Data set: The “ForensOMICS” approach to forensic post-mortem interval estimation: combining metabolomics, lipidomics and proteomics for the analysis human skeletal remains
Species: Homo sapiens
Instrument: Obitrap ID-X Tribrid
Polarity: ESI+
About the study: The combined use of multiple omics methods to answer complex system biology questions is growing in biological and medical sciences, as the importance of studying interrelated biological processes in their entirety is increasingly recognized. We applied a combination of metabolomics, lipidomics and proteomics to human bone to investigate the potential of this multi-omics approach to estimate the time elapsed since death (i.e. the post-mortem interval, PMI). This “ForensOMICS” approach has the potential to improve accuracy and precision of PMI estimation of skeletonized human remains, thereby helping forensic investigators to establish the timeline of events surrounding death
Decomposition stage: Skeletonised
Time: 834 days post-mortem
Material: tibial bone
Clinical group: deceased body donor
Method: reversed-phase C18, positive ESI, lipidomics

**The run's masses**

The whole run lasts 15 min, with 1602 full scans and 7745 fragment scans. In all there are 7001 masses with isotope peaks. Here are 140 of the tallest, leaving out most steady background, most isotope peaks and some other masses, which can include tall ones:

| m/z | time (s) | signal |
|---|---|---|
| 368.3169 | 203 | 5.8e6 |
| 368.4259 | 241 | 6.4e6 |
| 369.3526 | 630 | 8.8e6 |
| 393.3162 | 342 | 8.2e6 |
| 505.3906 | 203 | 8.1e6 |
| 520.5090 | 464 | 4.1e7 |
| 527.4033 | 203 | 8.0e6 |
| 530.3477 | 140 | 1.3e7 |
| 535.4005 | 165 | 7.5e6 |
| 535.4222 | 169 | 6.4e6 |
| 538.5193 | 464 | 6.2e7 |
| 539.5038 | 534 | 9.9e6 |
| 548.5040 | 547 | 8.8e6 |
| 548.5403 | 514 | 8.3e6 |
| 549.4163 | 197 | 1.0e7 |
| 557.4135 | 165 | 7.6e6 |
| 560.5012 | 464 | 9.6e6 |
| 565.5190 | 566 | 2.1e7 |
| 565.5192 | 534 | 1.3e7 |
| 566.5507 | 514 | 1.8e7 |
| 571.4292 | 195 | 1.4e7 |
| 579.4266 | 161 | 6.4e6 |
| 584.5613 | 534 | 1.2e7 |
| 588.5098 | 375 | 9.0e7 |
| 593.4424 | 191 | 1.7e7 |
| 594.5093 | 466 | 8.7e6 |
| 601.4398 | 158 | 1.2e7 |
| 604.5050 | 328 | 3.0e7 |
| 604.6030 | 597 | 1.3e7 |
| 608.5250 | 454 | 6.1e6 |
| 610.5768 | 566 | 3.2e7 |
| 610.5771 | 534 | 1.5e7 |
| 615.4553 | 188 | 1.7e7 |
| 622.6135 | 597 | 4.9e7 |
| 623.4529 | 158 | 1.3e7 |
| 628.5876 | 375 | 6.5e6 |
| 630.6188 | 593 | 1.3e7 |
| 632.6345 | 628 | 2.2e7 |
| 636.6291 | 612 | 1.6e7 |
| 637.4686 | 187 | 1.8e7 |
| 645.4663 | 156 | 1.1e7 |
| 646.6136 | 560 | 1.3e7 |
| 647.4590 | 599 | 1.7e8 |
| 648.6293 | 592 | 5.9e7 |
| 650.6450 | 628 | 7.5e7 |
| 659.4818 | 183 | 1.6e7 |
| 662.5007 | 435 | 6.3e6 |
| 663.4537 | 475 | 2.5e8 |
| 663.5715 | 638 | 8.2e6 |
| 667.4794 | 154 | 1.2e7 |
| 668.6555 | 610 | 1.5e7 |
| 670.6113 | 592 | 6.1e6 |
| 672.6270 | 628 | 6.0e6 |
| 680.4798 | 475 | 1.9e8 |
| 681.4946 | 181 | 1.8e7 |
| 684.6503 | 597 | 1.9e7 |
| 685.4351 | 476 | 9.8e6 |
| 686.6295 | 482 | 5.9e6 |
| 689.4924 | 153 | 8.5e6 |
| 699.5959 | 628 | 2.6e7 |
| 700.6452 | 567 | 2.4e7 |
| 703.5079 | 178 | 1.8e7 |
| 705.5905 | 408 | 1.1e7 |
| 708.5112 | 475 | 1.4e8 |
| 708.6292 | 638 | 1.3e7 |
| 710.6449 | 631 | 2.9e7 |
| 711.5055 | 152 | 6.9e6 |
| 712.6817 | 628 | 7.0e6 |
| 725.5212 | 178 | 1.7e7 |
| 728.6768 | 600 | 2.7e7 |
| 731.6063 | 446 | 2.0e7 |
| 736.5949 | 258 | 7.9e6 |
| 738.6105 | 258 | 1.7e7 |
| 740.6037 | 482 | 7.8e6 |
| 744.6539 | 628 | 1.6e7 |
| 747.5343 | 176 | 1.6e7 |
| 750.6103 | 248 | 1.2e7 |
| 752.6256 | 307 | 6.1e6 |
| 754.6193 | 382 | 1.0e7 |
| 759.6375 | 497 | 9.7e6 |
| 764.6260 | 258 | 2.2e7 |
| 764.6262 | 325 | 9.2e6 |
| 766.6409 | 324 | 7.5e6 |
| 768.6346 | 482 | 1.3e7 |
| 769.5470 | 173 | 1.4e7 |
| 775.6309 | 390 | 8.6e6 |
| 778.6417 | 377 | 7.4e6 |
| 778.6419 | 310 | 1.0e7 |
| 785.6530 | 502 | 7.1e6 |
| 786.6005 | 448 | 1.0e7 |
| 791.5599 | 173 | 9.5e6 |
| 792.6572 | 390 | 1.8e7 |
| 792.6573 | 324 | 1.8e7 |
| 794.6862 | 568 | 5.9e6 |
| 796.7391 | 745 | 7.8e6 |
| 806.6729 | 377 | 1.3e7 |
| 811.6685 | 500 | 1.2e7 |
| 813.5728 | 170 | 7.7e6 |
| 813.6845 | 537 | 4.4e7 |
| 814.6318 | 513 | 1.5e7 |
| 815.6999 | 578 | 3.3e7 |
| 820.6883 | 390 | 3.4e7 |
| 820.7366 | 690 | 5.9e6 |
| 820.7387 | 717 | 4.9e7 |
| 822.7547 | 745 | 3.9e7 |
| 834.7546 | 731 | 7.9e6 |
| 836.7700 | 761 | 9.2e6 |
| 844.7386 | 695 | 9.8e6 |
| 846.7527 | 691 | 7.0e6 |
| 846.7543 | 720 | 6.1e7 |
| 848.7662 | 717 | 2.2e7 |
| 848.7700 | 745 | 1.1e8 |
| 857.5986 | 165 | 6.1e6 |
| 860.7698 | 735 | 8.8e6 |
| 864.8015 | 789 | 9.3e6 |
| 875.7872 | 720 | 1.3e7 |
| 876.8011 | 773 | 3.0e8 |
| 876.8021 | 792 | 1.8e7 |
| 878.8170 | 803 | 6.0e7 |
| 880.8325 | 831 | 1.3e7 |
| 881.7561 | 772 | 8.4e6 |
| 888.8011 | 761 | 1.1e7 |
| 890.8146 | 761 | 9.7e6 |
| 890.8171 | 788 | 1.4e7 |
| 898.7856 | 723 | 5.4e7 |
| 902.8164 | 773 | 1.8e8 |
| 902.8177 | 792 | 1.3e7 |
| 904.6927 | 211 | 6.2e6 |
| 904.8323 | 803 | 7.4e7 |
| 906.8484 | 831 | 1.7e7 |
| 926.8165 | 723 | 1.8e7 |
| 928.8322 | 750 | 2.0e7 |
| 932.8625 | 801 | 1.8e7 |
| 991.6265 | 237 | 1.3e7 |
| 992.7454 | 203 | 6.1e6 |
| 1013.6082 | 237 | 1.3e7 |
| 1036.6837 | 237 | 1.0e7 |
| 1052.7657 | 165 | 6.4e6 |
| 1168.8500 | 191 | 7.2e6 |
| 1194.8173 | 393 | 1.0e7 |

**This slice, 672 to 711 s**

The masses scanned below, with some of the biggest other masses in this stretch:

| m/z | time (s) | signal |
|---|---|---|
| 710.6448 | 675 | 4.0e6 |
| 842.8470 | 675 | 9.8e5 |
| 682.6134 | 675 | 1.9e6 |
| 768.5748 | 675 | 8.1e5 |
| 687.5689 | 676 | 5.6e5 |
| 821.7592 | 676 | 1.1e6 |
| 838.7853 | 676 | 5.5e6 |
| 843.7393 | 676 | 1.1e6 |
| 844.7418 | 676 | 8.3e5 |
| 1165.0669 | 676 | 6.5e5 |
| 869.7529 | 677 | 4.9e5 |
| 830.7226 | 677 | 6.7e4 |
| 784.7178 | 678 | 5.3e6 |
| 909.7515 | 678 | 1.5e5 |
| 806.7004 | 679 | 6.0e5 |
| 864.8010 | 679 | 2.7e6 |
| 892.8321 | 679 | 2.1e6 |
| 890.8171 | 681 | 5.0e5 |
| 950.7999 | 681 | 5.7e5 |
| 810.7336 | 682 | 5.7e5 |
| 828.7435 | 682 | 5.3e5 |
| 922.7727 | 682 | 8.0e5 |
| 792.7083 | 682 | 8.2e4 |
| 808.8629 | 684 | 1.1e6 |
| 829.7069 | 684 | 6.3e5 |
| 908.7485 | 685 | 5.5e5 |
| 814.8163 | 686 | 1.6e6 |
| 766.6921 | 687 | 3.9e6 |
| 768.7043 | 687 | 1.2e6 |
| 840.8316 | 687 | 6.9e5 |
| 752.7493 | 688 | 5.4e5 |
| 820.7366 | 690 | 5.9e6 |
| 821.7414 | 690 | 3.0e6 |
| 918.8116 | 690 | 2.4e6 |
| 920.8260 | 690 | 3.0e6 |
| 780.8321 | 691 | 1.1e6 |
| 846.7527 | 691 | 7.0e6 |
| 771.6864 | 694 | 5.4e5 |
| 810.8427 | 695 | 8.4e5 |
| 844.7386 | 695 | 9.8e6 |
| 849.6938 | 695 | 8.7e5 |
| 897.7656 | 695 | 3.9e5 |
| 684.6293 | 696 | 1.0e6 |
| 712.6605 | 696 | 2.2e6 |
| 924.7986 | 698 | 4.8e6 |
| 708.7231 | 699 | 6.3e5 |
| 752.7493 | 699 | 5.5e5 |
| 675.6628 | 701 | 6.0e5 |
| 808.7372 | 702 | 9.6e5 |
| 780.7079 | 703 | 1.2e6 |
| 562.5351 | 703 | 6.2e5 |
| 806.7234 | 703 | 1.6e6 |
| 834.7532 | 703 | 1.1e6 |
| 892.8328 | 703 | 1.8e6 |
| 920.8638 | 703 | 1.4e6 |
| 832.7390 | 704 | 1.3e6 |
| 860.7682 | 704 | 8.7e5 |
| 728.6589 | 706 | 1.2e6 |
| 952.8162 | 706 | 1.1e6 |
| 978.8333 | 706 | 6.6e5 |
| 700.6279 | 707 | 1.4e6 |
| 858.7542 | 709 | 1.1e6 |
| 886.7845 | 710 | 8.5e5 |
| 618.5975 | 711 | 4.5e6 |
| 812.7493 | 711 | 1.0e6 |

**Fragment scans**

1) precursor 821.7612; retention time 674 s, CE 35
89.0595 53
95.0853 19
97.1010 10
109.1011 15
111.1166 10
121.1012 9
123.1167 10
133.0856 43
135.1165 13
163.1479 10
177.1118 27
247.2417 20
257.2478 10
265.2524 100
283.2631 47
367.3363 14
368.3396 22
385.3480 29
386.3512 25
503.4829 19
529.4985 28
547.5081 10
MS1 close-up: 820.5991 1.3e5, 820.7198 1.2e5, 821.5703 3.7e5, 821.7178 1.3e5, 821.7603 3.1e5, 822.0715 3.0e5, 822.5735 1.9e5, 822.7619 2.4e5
Ion formula probably C52H101O6+. The spectrum may be mixed.
Peaks: m/z 547.5081 C36H67O3+ | m/z 503.4829 C34H63O2+ | m/z 367.3363 C27H43+ | m/z 283.2631 C18H35O2+ | m/z 265.2524 C18H33O+ | m/z 257.2478 C16H33O2+ | m/z 247.2417 C18H31+ | m/z 163.1479 C12H19+ | m/z 135.1165 C10H15+ | m/z 123.1167 C9H15+ | m/z 121.1012 C9H13+ | m/z 111.1166 C8H15+ | m/z 109.1011 C8H13+ | m/z 97.1010 C7H13+ | m/z 95.0853 C7H11+

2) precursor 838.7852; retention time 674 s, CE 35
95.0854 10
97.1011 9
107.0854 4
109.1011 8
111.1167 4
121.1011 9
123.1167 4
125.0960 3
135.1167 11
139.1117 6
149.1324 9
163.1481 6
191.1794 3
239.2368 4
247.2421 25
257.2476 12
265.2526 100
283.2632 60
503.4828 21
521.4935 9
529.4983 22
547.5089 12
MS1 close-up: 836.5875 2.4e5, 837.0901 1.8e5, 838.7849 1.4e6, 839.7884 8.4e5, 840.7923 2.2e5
Appears at about the same time as scan 1, and the two masses fit one molecule, C52H100O6, as [M+H]+ there and [M+NH4]+ here. Tentatively 9-(9-hexadecanoyloxyoctadecanoyloxy)octadecanoic acid, CCCCCCCCCCCCCCCC(=O)OC(CCCCCCCCC)CCCCCCCC(=O)OC(CCCCCCCCC)CCCCCCCC(=O)O or a related isomer (C52H100O6, [M+NH4]+).
Chance of each structure for C52H100O6 [M+NH4]+: 9-(9-hexadecanoyloxyoctadecanoyloxy)octadecanoic acid, CCCCCCCCCCCCCCCC(=O)OC(CCCCCCCCC)CCCCCCCC(=O)OC(CCCCCCCCC)CCCCCCCC(=O)O 11% | none of these 89%
Peaks: m/z 521.4935 C34H65O3+ | m/z 283.2632 C18H35O2+ | m/z 265.2526 C18H33O+ | m/z 257.2476 C16H33O2+ | m/z 247.2421 C18H31+ | m/z 239.2368 C16H31O+ | m/z 163.1481 C12H19+ | m/z 149.1324 C11H17+ | m/z 139.1117 C9H15O+ | m/z 135.1167 C10H15+ | m/z 121.1011 C9H13+ | m/z 109.1011 C8H13+ | m/z 97.1011 C7H13+ | m/z 95.0854 C7H11+

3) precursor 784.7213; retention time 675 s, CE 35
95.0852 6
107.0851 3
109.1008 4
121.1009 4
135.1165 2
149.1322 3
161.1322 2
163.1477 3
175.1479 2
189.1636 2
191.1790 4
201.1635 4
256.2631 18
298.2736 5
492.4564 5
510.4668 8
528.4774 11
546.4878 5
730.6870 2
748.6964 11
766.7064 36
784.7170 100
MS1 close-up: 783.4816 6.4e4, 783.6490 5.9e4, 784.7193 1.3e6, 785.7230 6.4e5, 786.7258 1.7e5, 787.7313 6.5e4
Tentatively CCCCCCCCCCCCCCCC(=O)NCC(O)C(O)C(O)CCC(C)C1CCC2(C)C1CCC1(C)C2CCC2C3(C)CCCC(C)(C)C3CCC21C or a related isomer (C51H93NO4, [M+H]+).
Peaks: m/z 784.7170 C51H94NO4+ precursor | m/z 766.7064 C51H92NO3+ (H2O lost) | m/z 748.6964 C51H90NO2+ (2 H2O lost) | m/z 730.6870 C51H88NO+ (3 H2O lost) | m/z 546.4878 C35H64NO3+ | m/z 528.4774 C35H62NO2+ | m/z 510.4668 C35H60NO+ | m/z 298.2736 C18H36NO2+ | m/z 256.2631 C16H34NO+ | m/z 201.1635 C15H21+ | m/z 191.1790 C14H23+ | m/z 189.1636 C14H21+ | m/z 175.1479 C13H19+ | m/z 163.1477 C12H19+ | m/z 161.1322 C12H17+ | m/z 149.1322 C11H17+ | m/z 135.1165 C10H15+ | m/z 121.1009 C9H13+ | m/z 109.1008 C8H13+ | m/z 107.0851 C8H11+ | m/z 95.0852 C7H11+

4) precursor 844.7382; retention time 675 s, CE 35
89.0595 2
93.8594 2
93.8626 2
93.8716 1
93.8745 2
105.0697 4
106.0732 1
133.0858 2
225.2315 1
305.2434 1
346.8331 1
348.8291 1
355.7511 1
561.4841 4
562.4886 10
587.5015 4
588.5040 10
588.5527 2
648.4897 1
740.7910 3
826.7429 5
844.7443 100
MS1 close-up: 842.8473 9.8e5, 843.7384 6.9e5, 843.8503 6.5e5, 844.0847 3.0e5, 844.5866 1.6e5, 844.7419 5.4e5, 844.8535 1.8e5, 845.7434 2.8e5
Fragments with one fitting formula: 105.0697 C8H9+, 89.0595 C4H9O2+. Possible markers: 89.0595 (polyethylene glycol unit).

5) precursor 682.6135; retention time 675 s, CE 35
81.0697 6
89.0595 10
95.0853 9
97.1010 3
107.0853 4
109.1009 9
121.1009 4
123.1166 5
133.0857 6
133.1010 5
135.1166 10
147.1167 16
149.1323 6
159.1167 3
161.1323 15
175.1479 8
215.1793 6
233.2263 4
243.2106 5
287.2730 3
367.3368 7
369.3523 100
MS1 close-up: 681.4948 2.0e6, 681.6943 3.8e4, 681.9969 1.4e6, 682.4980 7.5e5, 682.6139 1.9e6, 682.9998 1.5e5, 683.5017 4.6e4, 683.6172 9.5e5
Likely the lipid CE 18:2;O (C45H76O3, [M+NH4]+). The spectrum may be mixed.
Peaks: m/z 369.3523 C27H45+ | m/z 367.3368 C27H43+ | m/z 243.2106 C18H27+ | m/z 215.1793 C16H23+ | m/z 175.1479 C13H19+ | m/z 161.1323 C12H17+ | m/z 149.1323 C11H17+ | m/z 147.1167 C11H15+ | m/z 135.1166 C10H15+ | m/z 123.1166 C9H15+ | m/z 121.1009 C9H13+ | m/z 109.1009 C8H13+ | m/z 95.0853 C7H11+ | m/z 81.0697 C6H9+

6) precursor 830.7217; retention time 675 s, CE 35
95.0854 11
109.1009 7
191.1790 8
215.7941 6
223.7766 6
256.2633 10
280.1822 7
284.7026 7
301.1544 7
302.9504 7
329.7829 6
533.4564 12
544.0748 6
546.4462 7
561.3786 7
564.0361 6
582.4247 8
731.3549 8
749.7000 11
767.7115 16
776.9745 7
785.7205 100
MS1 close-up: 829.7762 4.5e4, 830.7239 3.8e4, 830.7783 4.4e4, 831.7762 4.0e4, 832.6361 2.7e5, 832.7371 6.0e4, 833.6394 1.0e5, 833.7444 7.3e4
Ion formula probably C52H96NO6+. The spectrum may be mixed.

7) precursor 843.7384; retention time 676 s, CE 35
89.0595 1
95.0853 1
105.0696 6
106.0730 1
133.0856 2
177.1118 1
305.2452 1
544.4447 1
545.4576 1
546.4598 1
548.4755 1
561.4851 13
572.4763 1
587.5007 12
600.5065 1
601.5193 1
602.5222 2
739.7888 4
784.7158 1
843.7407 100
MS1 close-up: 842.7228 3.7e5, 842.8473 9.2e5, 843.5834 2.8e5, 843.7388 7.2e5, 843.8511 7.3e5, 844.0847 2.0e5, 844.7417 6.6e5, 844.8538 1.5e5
Appears at about the same time as scan 2, and together they fit one molecule, C52H100O6, as [M+NH4]+ there and [M+Na]+ here. The ion is then C52H100NaO6+.
Peaks: m/z 843.7407 C52H100NaO6+ precursor | m/z 587.5007 C36H68NaO4+ | m/z 305.2452 C18H34NaO2+ | m/z 105.0696 C8H9+ | m/z 95.0853 C7H11+

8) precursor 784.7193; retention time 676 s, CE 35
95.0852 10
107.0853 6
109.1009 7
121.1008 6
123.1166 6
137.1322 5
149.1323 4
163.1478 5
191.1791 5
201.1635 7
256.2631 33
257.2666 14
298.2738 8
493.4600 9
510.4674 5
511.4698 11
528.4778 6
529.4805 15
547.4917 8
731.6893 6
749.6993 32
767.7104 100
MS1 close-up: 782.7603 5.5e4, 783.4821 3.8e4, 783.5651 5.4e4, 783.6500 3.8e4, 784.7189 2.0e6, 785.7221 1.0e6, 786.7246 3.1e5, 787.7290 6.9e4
Ion formula probably C51H94NO4+. This scan alone may not settle the call.

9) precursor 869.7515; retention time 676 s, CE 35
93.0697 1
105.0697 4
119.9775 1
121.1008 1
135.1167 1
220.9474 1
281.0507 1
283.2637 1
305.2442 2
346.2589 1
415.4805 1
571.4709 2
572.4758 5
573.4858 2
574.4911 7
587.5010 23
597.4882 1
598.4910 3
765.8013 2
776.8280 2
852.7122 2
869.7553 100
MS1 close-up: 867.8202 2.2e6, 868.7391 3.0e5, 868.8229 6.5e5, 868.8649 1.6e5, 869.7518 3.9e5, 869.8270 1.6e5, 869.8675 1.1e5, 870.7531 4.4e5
Fragments with one fitting formula: 121.1008 C9H13+, 105.0697 C8H9+.

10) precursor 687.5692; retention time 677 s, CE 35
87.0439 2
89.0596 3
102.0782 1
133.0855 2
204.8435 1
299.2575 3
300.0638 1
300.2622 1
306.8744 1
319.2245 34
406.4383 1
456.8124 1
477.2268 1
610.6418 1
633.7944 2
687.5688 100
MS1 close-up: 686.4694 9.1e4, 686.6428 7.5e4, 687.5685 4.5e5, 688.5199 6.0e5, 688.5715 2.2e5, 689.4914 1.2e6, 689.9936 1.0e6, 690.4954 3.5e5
Elutes with scan 5, and together they fit one molecule, C45H76O3, as [M+NH4]+ there and [M+Na]+ here. Likely the lipid CE 18:2;O (C45H76O3, [M+Na]+). Another ion of the same compound would help confirm this.
Peaks: m/z 687.5688 C45H76NaO3+ precursor | m/z 319.2245 C18H32NaO3+ | m/z 299.2575 C18H35O3+ | m/z 87.0439 C4H7O2+

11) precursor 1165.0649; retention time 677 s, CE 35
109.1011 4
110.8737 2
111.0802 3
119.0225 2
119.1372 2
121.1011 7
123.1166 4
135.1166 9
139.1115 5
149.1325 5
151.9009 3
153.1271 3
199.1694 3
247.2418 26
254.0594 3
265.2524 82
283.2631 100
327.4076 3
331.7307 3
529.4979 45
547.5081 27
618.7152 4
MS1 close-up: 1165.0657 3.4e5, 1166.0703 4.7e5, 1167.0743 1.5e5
Fragments with one fitting formula: 149.1325 C11H17+, 135.1166 C10H15+, 121.1011 C9H13+.

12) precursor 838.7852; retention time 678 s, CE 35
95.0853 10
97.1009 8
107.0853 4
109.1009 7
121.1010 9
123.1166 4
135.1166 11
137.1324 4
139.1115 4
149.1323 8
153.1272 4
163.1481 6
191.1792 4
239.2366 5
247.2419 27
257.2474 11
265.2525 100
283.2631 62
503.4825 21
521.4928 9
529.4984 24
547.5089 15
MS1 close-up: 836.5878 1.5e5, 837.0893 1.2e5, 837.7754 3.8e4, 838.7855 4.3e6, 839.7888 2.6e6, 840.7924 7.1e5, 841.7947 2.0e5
Appears at about the same time as scan 1, and the two masses fit one molecule, C52H100O6, as [M+H]+ there and [M+NH4]+ here. Tentatively 9-(9-hexadecanoyloxyoctadecanoyloxy)octadecanoic acid, CCCCCCCCCCCCCCCC(=O)OC(CCCCCCCCC)CCCCCCCC(=O)OC(CCCCCCCCC)CCCCCCCC(=O)O or a related isomer (C52H100O6, [M+NH4]+).
Chance of each structure for C52H100O6 [M+NH4]+: 9-(9-hexadecanoyloxyoctadecanoyloxy)octadecanoic acid, CCCCCCCCCCCCCCCC(=O)OC(CCCCCCCCC)CCCCCCCC(=O)OC(CCCCCCCCC)CCCCCCCC(=O)O 11% | none of these 89%
Peaks: m/z 521.4928 C34H65O3+ | m/z 283.2631 C18H35O2+ | m/z 265.2525 C18H33O+ | m/z 257.2474 C16H33O2+ | m/z 247.2419 C18H31+ | m/z 239.2366 C16H31O+ | m/z 191.1792 C14H23+ | m/z 163.1481 C12H19+ | m/z 153.1272 C10H17O+ | m/z 149.1323 C11H17+ | m/z 139.1115 C9H15O+ | m/z 135.1166 C10H15+ | m/z 121.1010 C9H13+ | m/z 109.1009 C8H13+ | m/z 97.1009 C7H13+ | m/z 95.0853 C7H11+

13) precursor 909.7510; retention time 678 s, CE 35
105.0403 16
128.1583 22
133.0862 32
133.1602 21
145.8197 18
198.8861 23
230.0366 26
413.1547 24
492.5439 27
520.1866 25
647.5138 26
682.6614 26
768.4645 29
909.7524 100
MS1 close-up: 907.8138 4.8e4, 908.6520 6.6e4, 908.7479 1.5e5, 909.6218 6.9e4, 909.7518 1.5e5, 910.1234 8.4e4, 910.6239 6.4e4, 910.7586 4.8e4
Composition C56H102NaO7+; not identified further. Another ion of the same compound would help confirm this. The spectrum may be mixed.

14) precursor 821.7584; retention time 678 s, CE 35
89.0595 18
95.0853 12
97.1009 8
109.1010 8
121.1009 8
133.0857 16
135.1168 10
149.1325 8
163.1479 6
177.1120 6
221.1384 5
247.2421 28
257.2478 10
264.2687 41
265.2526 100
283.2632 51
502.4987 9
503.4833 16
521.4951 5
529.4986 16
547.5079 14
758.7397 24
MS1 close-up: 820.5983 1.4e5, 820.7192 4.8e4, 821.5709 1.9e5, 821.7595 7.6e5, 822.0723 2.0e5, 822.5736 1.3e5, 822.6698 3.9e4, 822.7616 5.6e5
Elutes with scan 2, and together they fit one molecule, C52H100O6, as [M+NH4]+ there and [M+H]+ here. So this ion is probably C52H101O6+.
Peaks: m/z 547.5079 C36H67O3+ | m/z 503.4833 C34H63O2+ | m/z 283.2632 C18H35O2+ | m/z 265.2526 C18H33O+ | m/z 257.2478 C16H33O2+ | m/z 247.2421 C18H31+ | m/z 163.1479 C12H19+ | m/z 149.1325 C11H17+ | m/z 135.1168 C10H15+ | m/z 121.1009 C9H13+ | m/z 109.1010 C8H13+ | m/z 97.1009 C7H13+ | m/z 95.0853 C7H11+

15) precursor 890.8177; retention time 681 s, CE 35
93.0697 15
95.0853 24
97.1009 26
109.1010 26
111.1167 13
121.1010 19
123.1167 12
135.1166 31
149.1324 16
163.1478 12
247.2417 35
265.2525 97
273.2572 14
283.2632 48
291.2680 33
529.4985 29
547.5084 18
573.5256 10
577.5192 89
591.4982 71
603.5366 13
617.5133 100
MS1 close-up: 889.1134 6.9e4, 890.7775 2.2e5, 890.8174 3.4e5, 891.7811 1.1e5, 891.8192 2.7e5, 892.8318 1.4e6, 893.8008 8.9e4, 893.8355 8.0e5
Ion formula probably C56H108NO6+. Likely class: Glycerolipids.
Peaks: m/z 591.4982 C37H67O5+ | m/z 577.5192 C37H69O4+ | m/z 573.5256 C38H69O3+ | m/z 547.5084 C36H67O3+ | m/z 529.4985 C36H65O2+ | m/z 291.2680 C20H35O+ | m/z 283.2632 C18H35O2+ | m/z 273.2572 C20H33+ | m/z 265.2525 C18H33O+ | m/z 247.2417 C18H31+ | m/z 163.1478 C12H19+ | m/z 149.1324 C11H17+ | m/z 135.1166 C10H15+ | m/z 123.1167 C9H15+ | m/z 121.1010 C9H13+ | m/z 111.1167 C8H15+ | m/z 109.1010 C8H13+ | m/z 97.1009 C7H13+ | m/z 95.0853 C7H11+ | m/z 93.0697 C7H9+

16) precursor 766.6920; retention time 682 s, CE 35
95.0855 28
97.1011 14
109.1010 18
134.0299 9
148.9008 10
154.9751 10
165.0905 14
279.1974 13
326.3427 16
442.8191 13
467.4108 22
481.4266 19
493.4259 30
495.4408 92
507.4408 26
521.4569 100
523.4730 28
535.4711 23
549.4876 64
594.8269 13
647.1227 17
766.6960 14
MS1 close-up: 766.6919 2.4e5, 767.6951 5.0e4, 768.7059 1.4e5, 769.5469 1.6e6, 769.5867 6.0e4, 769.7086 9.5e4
Level 3: TG 44:1 | C47H88O6 | [M+NH4]+.
Peaks: m/z 766.6960 C47H92NO6+ precursor | m/z 549.4876 C35H65O4+ | m/z 535.4711 C34H63O4+ | m/z 523.4730 C33H63O4+ | m/z 521.4569 C33H61O4+ | m/z 507.4408 C32H59O4+ | m/z 495.4408 C31H59O4+ | m/z 493.4259 C31H57O4+ | m/z 467.4108 C29H55O4+ | m/z 326.3427 C21H44NO+ | m/z 279.1974 C20H25N+• | m/z 165.0905 C10H13O2+ | m/z 109.1010 C8H13+ | m/z 97.1011 C7H13+ | m/z 95.0855 C7H11+

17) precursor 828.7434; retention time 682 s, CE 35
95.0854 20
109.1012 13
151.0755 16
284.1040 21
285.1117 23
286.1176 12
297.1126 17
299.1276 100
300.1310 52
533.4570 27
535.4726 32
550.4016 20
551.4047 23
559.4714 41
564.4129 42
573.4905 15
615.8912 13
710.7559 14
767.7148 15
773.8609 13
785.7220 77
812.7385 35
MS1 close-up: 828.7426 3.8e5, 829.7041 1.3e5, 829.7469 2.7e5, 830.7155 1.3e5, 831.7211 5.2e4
Ion formula probably C53H98NO5+.

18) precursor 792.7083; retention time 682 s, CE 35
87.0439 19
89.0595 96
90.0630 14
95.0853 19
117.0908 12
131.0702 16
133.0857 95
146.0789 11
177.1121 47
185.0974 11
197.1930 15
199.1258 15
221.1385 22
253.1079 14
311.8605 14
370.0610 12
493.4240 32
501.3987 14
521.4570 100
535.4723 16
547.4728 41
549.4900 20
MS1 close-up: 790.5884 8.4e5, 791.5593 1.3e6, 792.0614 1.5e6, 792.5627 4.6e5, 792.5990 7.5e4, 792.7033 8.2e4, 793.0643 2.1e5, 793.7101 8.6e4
Ion formula probably C49H94NO6+.
Peaks: m/z 547.4728 C35H63O4+ | m/z 535.4723 C34H63O4+ | m/z 521.4570 C33H61O4+ | m/z 493.4240 C31H57O4+ | m/z 131.0702 C6H11O3+ | m/z 117.0908 C6H13O2+ | m/z 95.0853 C7H11+ | m/z 87.0439 C4H7O2+

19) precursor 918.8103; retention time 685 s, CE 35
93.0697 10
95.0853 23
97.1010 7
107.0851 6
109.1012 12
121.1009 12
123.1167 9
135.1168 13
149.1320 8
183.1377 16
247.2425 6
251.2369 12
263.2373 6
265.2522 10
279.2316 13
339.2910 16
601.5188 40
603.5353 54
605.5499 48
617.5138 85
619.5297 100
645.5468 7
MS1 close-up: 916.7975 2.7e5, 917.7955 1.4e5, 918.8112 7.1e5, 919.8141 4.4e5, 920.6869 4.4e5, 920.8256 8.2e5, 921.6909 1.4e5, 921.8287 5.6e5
Likely formula C57H104O7 ([M+NH4]+, ion C57H108NO7+). Likely class: Glycerolipids.
Peaks: m/z 645.5468 C41H73O5+ | m/z 619.5297 C39H71O5+ | m/z 617.5138 C39H69O5+ | m/z 605.5499 C39H73O4+ | m/z 603.5353 C39H71O4+ | m/z 601.5188 C39H69O4+ | m/z 339.2910 C24H37N+• | m/z 279.2316 C18H31O2+ | m/z 265.2522 C18H33O+ | m/z 263.2373 C18H31O+ | m/z 251.2369 C17H31O+ | m/z 247.2425 C18H31+ | m/z 183.1377 C11H19O2+ | m/z 149.1320 C11H17+ | m/z 135.1168 C10H15+ | m/z 123.1167 C9H15+ | m/z 121.1009 C9H13+ | m/z 109.1012 C8H13+ | m/z 107.0851 C8H11+ | m/z 97.1010 C7H13+ | m/z 95.0853 C7H11+ | m/z 93.0697 C7H9+

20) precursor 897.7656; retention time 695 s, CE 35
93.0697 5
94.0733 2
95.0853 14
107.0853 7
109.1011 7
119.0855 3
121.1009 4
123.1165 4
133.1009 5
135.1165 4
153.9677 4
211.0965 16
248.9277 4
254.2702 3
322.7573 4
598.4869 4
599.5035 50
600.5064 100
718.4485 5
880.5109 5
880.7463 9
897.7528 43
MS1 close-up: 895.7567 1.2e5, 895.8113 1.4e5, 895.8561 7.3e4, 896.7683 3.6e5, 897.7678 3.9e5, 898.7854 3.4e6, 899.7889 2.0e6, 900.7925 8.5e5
Fragments with one fitting formula: 109.1011 C8H13+, 107.0853 C8H11+, 95.0853 C7H11+.

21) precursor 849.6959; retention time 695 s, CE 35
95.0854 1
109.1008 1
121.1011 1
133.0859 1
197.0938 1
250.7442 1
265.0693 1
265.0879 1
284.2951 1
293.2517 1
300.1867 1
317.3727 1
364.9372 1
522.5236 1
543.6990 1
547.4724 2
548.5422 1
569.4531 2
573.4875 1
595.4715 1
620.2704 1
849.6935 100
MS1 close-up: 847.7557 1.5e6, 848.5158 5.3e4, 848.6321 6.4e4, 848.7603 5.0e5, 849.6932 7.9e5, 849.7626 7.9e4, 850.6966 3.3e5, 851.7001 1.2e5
Ion formula probably C53H94NaO6+.
Peaks: m/z 849.6935 C53H94NaO6+ precursor | m/z 595.4715 C39H63O4+ | m/z 573.4875 C37H65O4+ | m/z 569.4531 C35H62NaO4+ | m/z 547.4724 C35H63O4+ | m/z 300.1867 C23H24+• | m/z 265.0693 C13H13O6+ | m/z 197.0938 C12H14NaO+ | m/z 121.1011 C9H13+ | m/z 109.1008 C8H13+ | m/z 95.0854 C7H11+

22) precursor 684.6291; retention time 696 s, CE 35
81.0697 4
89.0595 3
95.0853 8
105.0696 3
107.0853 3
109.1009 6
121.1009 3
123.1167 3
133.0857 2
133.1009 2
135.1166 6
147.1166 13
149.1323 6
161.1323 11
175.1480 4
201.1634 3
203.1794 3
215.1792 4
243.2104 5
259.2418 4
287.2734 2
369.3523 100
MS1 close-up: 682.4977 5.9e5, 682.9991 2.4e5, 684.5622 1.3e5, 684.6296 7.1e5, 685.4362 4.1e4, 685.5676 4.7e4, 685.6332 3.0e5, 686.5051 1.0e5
Likely formula C45H78O3 ([M+NH4]+, ion C45H82NO3+).
Peaks: m/z 369.3523 C27H45+ | m/z 243.2104 C18H27+ | m/z 215.1792 C16H23+ | m/z 175.1480 C13H19+ | m/z 161.1323 C12H17+ | m/z 149.1323 C11H17+ | m/z 147.1166 C11H15+ | m/z 135.1166 C10H15+ | m/z 109.1009 C8H13+ | m/z 95.0853 C7H11+ | m/z 81.0697 C6H9+

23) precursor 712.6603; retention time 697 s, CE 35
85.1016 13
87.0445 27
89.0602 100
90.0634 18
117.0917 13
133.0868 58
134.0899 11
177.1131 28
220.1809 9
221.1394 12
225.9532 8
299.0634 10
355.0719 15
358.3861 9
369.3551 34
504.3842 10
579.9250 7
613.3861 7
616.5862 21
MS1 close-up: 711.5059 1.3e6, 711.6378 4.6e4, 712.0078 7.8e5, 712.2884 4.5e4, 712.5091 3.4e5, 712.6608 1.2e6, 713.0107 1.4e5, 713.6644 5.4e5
Fragments with one fitting formula: 89.0602 C4H9O2+, 87.0445 C4H7O2+, 85.1016 C6H13+. Possible markers: 89.0602 (polyethylene glycol unit).

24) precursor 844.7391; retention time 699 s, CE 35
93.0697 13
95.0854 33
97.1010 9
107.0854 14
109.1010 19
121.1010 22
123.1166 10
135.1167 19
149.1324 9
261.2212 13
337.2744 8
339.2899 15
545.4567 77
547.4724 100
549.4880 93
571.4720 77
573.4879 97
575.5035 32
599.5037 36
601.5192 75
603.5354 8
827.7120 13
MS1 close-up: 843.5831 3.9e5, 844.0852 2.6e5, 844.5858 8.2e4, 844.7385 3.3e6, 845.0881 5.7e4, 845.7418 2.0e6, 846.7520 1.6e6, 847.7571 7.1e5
triacylglycerol; TG 50:4; C53H94O6; [M+NH4]+. Sum composition; the individual chains are not resolved.
Peaks: m/z 827.7120 C53H95O6+ (NH3 lost) | m/z 603.5354 C39H71O4+ | m/z 601.5192 C39H69O4+ | m/z 599.5037 C39H67O4+ | m/z 575.5035 C37H67O4+ | m/z 573.4879 C37H65O4+ | m/z 571.4720 C37H63O4+ | m/z 549.4880 C35H65O4+ | m/z 547.4724 C35H63O4+ | m/z 545.4567 C35H61O4+ | m/z 339.2899 C21H39O3+ | m/z 337.2744 C21H37O3+ | m/z 261.2212 C18H29O+ | m/z 149.1324 C11H17+ | m/z 135.1167 C10H15+ | m/z 123.1166 C9H15+ | m/z 121.1010 C9H13+ | m/z 109.1010 C8H13+ | m/z 107.0854 C8H11+ | m/z 97.1010 C7H13+ | m/z 95.0854 C7H11+ | m/z 93.0697 C7H9+

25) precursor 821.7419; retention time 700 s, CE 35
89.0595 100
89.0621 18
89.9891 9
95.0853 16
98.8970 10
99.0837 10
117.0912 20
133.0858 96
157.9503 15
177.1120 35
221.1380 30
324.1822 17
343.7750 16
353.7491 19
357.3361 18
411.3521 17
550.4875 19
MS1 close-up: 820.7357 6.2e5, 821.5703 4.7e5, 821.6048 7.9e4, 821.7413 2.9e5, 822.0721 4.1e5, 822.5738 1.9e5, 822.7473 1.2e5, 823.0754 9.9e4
Ion formula probably C51H98NO6+. The spectrum may be mixed.

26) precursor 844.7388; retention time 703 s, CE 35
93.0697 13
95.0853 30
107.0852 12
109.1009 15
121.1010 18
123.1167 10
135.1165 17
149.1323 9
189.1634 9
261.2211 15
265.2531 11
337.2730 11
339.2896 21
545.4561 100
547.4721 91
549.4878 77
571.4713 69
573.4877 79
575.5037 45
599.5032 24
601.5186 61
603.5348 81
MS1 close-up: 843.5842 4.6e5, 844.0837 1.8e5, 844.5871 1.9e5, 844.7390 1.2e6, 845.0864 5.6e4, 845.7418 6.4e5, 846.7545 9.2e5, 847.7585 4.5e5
Lipid: TG 50:4 (C53H94O6, [M+NH4]+).
Peaks: m/z 603.5348 C39H71O4+ | m/z 601.5186 C39H69O4+ | m/z 599.5032 C39H67O4+ | m/z 575.5037 C37H67O4+ | m/z 573.4877 C37H65O4+ | m/z 571.4713 C37H63O4+ | m/z 549.4878 C35H65O4+ | m/z 547.4721 C35H63O4+ | m/z 545.4561 C35H61O4+ | m/z 339.2896 C21H39O3+ | m/z 337.2730 C21H37O3+ | m/z 265.2531 C18H33O+ | m/z 261.2211 C18H29O+ | m/z 189.1634 C14H21+ | m/z 149.1323 C11H17+ | m/z 135.1165 C10H15+ | m/z 123.1167 C9H15+ | m/z 121.1010 C9H13+ | m/z 109.1009 C8H13+ | m/z 107.0852 C8H11+ | m/z 95.0853 C7H11+ | m/z 93.0697 C7H9+

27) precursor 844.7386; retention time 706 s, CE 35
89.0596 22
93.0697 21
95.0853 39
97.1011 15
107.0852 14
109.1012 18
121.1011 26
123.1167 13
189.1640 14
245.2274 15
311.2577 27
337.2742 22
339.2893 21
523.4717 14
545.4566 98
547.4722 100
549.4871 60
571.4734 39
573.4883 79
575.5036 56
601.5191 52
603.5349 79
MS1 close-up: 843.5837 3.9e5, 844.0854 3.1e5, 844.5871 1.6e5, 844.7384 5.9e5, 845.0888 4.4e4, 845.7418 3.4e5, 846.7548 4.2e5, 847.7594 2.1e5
triacylglycerol; TG 50:4; C53H94O6; [M+NH4]+. Sum composition; the individual chains are not resolved.
Peaks: m/z 603.5349 C39H71O4+ | m/z 601.5191 C39H69O4+ | m/z 575.5036 C37H67O4+ | m/z 573.4883 C37H65O4+ | m/z 571.4734 C37H63O4+ | m/z 549.4871 C35H65O4+ | m/z 547.4722 C35H63O4+ | m/z 545.4566 C35H61O4+ | m/z 523.4717 C33H63O4+ | m/z 339.2893 C21H39O3+ | m/z 337.2742 C21H37O3+ | m/z 311.2577 C19H35O3+ | m/z 189.1640 C14H21+ | m/z 123.1167 C9H15+ | m/z 121.1011 C9H13+ | m/z 109.1012 C8H13+ | m/z 107.0852 C8H11+ | m/z 97.1011 C7H13+ | m/z 95.0853 C7H11+ | m/z 93.0697 C7H9+

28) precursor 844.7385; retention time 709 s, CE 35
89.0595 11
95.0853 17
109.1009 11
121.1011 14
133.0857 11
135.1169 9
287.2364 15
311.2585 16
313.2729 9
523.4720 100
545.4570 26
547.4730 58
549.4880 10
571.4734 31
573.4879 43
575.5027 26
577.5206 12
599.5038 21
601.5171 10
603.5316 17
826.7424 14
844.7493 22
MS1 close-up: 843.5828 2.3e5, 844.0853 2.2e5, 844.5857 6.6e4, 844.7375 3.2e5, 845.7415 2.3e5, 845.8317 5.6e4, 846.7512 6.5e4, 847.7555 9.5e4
Likely formula C53H94O6 ([M+NH4]+, ion C53H98NO6+). Likely class: Glycerolipids.
Peaks: m/z 603.5316 C39H71O4+ | m/z 601.5171 C39H69O4+ | m/z 599.5038 C39H67O4+ | m/z 577.5206 C37H69O4+ | m/z 575.5027 C37H67O4+ | m/z 573.4879 C37H65O4+ | m/z 571.4734 C37H63O4+ | m/z 549.4880 C35H65O4+ | m/z 547.4730 C35H63O4+ | m/z 545.4570 C35H61O4+ | m/z 523.4720 C33H63O4+ | m/z 313.2729 C19H37O3+ | m/z 311.2585 C19H35O3+ | m/z 287.2364 C20H31O+ | m/z 135.1169 C10H15+ | m/z 121.1011 C9H13+ | m/z 109.1009 C8H13+ | m/z 95.0853 C7H11+

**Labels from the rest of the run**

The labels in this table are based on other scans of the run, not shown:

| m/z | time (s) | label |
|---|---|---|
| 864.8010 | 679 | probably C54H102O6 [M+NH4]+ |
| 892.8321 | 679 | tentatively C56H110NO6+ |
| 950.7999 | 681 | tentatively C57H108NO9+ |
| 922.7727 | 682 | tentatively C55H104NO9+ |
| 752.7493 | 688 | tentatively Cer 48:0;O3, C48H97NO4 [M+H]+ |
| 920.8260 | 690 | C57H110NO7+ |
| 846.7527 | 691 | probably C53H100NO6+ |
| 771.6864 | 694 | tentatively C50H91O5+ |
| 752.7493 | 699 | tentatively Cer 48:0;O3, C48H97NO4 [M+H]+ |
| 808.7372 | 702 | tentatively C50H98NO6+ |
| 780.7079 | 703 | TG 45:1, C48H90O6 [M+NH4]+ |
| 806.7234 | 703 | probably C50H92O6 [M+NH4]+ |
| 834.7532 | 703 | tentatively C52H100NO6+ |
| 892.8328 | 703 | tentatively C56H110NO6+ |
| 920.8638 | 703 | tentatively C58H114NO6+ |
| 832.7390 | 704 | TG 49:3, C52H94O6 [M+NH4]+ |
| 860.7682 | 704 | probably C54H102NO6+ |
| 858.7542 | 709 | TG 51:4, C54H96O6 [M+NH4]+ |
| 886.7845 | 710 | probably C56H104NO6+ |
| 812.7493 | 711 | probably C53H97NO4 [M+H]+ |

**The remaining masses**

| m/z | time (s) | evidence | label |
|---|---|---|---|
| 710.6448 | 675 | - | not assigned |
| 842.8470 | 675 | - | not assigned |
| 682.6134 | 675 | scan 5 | likely CE 18:2;O, C45H76O3 [M+NH4]+ (the spectrum may be mixed) |
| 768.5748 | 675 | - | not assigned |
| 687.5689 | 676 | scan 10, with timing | probably [M+Na]+ of the molecule that gives 682.6134 (likely CE 18:2;O) |
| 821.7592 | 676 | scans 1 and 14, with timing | probably [M+H]+ of the molecule that gives 838.7853 (C52H100O6) |
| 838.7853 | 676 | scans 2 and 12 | tentatively 9-(9-hexadecanoyloxyoctadecanoyloxy)octadecanoic acid or an isomer, C52H100O6 [M+NH4]+ |
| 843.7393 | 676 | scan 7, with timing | probably [M+Na]+ of the molecule that gives 838.7853 (C52H100O6) |
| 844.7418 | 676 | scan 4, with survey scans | probably an isotope peak of 843.7393 |
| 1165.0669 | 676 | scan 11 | not assigned |
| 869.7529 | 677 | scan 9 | not assigned |
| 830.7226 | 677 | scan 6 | tentatively C52H96NO6+ (the spectrum may be mixed) |
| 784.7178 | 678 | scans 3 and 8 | tentatively CCCCCCCCCCCCCCCC(=O)NCC(O)C(O)C(O)CCC(C)C1CCC2(C)C1CCC1(C)C2CCC2C3(C)CCCC(C)(C)C3CCC21C or an isomer, C51H93NO4 [M+H]+ |
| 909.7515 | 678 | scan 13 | probably C56H102NaO7+ (the spectrum may be mixed) |
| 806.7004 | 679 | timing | probably [M+Na]+ of the molecule that gives 784.7178 (C51H93NO4) |
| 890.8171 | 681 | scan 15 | tentatively C56H108NO6+ |
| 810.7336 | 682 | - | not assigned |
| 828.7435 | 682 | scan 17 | tentatively C53H98NO5+ |
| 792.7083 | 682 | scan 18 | tentatively C49H94NO6+ |
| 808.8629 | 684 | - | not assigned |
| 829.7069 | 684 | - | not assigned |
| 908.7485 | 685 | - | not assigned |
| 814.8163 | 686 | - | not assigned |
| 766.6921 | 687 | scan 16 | TG 44:1, C47H88O6 [M+NH4]+ |
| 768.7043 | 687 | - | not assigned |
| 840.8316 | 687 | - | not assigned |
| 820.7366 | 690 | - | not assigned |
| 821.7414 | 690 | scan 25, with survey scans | probably an isotope peak of 820.7366 |
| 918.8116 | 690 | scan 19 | probably C57H104O7 [M+NH4]+ |
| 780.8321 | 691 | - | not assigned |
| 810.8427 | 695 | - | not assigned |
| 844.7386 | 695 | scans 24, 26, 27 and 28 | TG 50:4, C53H94O6 [M+NH4]+ |
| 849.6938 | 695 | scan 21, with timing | probably [M+Na]+ of the molecule that gives 844.7386 (TG 50:4) |
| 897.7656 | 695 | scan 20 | not assigned |
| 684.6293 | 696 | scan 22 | probably C45H78O3 [M+NH4]+ |
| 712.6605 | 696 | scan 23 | not assigned |
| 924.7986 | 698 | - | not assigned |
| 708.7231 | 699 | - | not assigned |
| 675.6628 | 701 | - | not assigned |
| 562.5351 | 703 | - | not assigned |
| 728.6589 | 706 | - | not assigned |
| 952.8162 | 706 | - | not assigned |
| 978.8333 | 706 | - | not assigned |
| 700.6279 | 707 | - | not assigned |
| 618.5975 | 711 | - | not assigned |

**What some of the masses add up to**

- At 675 s, 2 masses probably come from one molecule, likely CE 18:2;O (C45H76O3): 682.6134 [M+NH4]+ and 687.5689 [M+Na]+.
- At 676 s, 3 masses probably come from one molecule, tentatively 9-(9-hexadecanoyloxyoctadecanoyloxy)octadecanoic acid or an isomer (C52H100O6): 838.7853 [M+NH4]+, 821.7592 [M+H]+ and 843.7393 [M+Na]+.
- At 678 s, 2 masses probably come from one molecule, tentatively CCCCCCCCCCCCCCCC(=O)NCC(O)C(O)C(O)CCC(C)C1CCC2(C)C1CCC1(C)C2CCC2C3(C)CCCC(C)(C)C3CCC21C or an isomer (C51H93NO4): 784.7178 [M+H]+ and 806.7004 [M+Na]+.
- At 695 s, 2 masses probably come from one molecule, TG 50:4 (C53H94O6): 844.7386 [M+NH4]+ and 849.6938 [M+Na]+.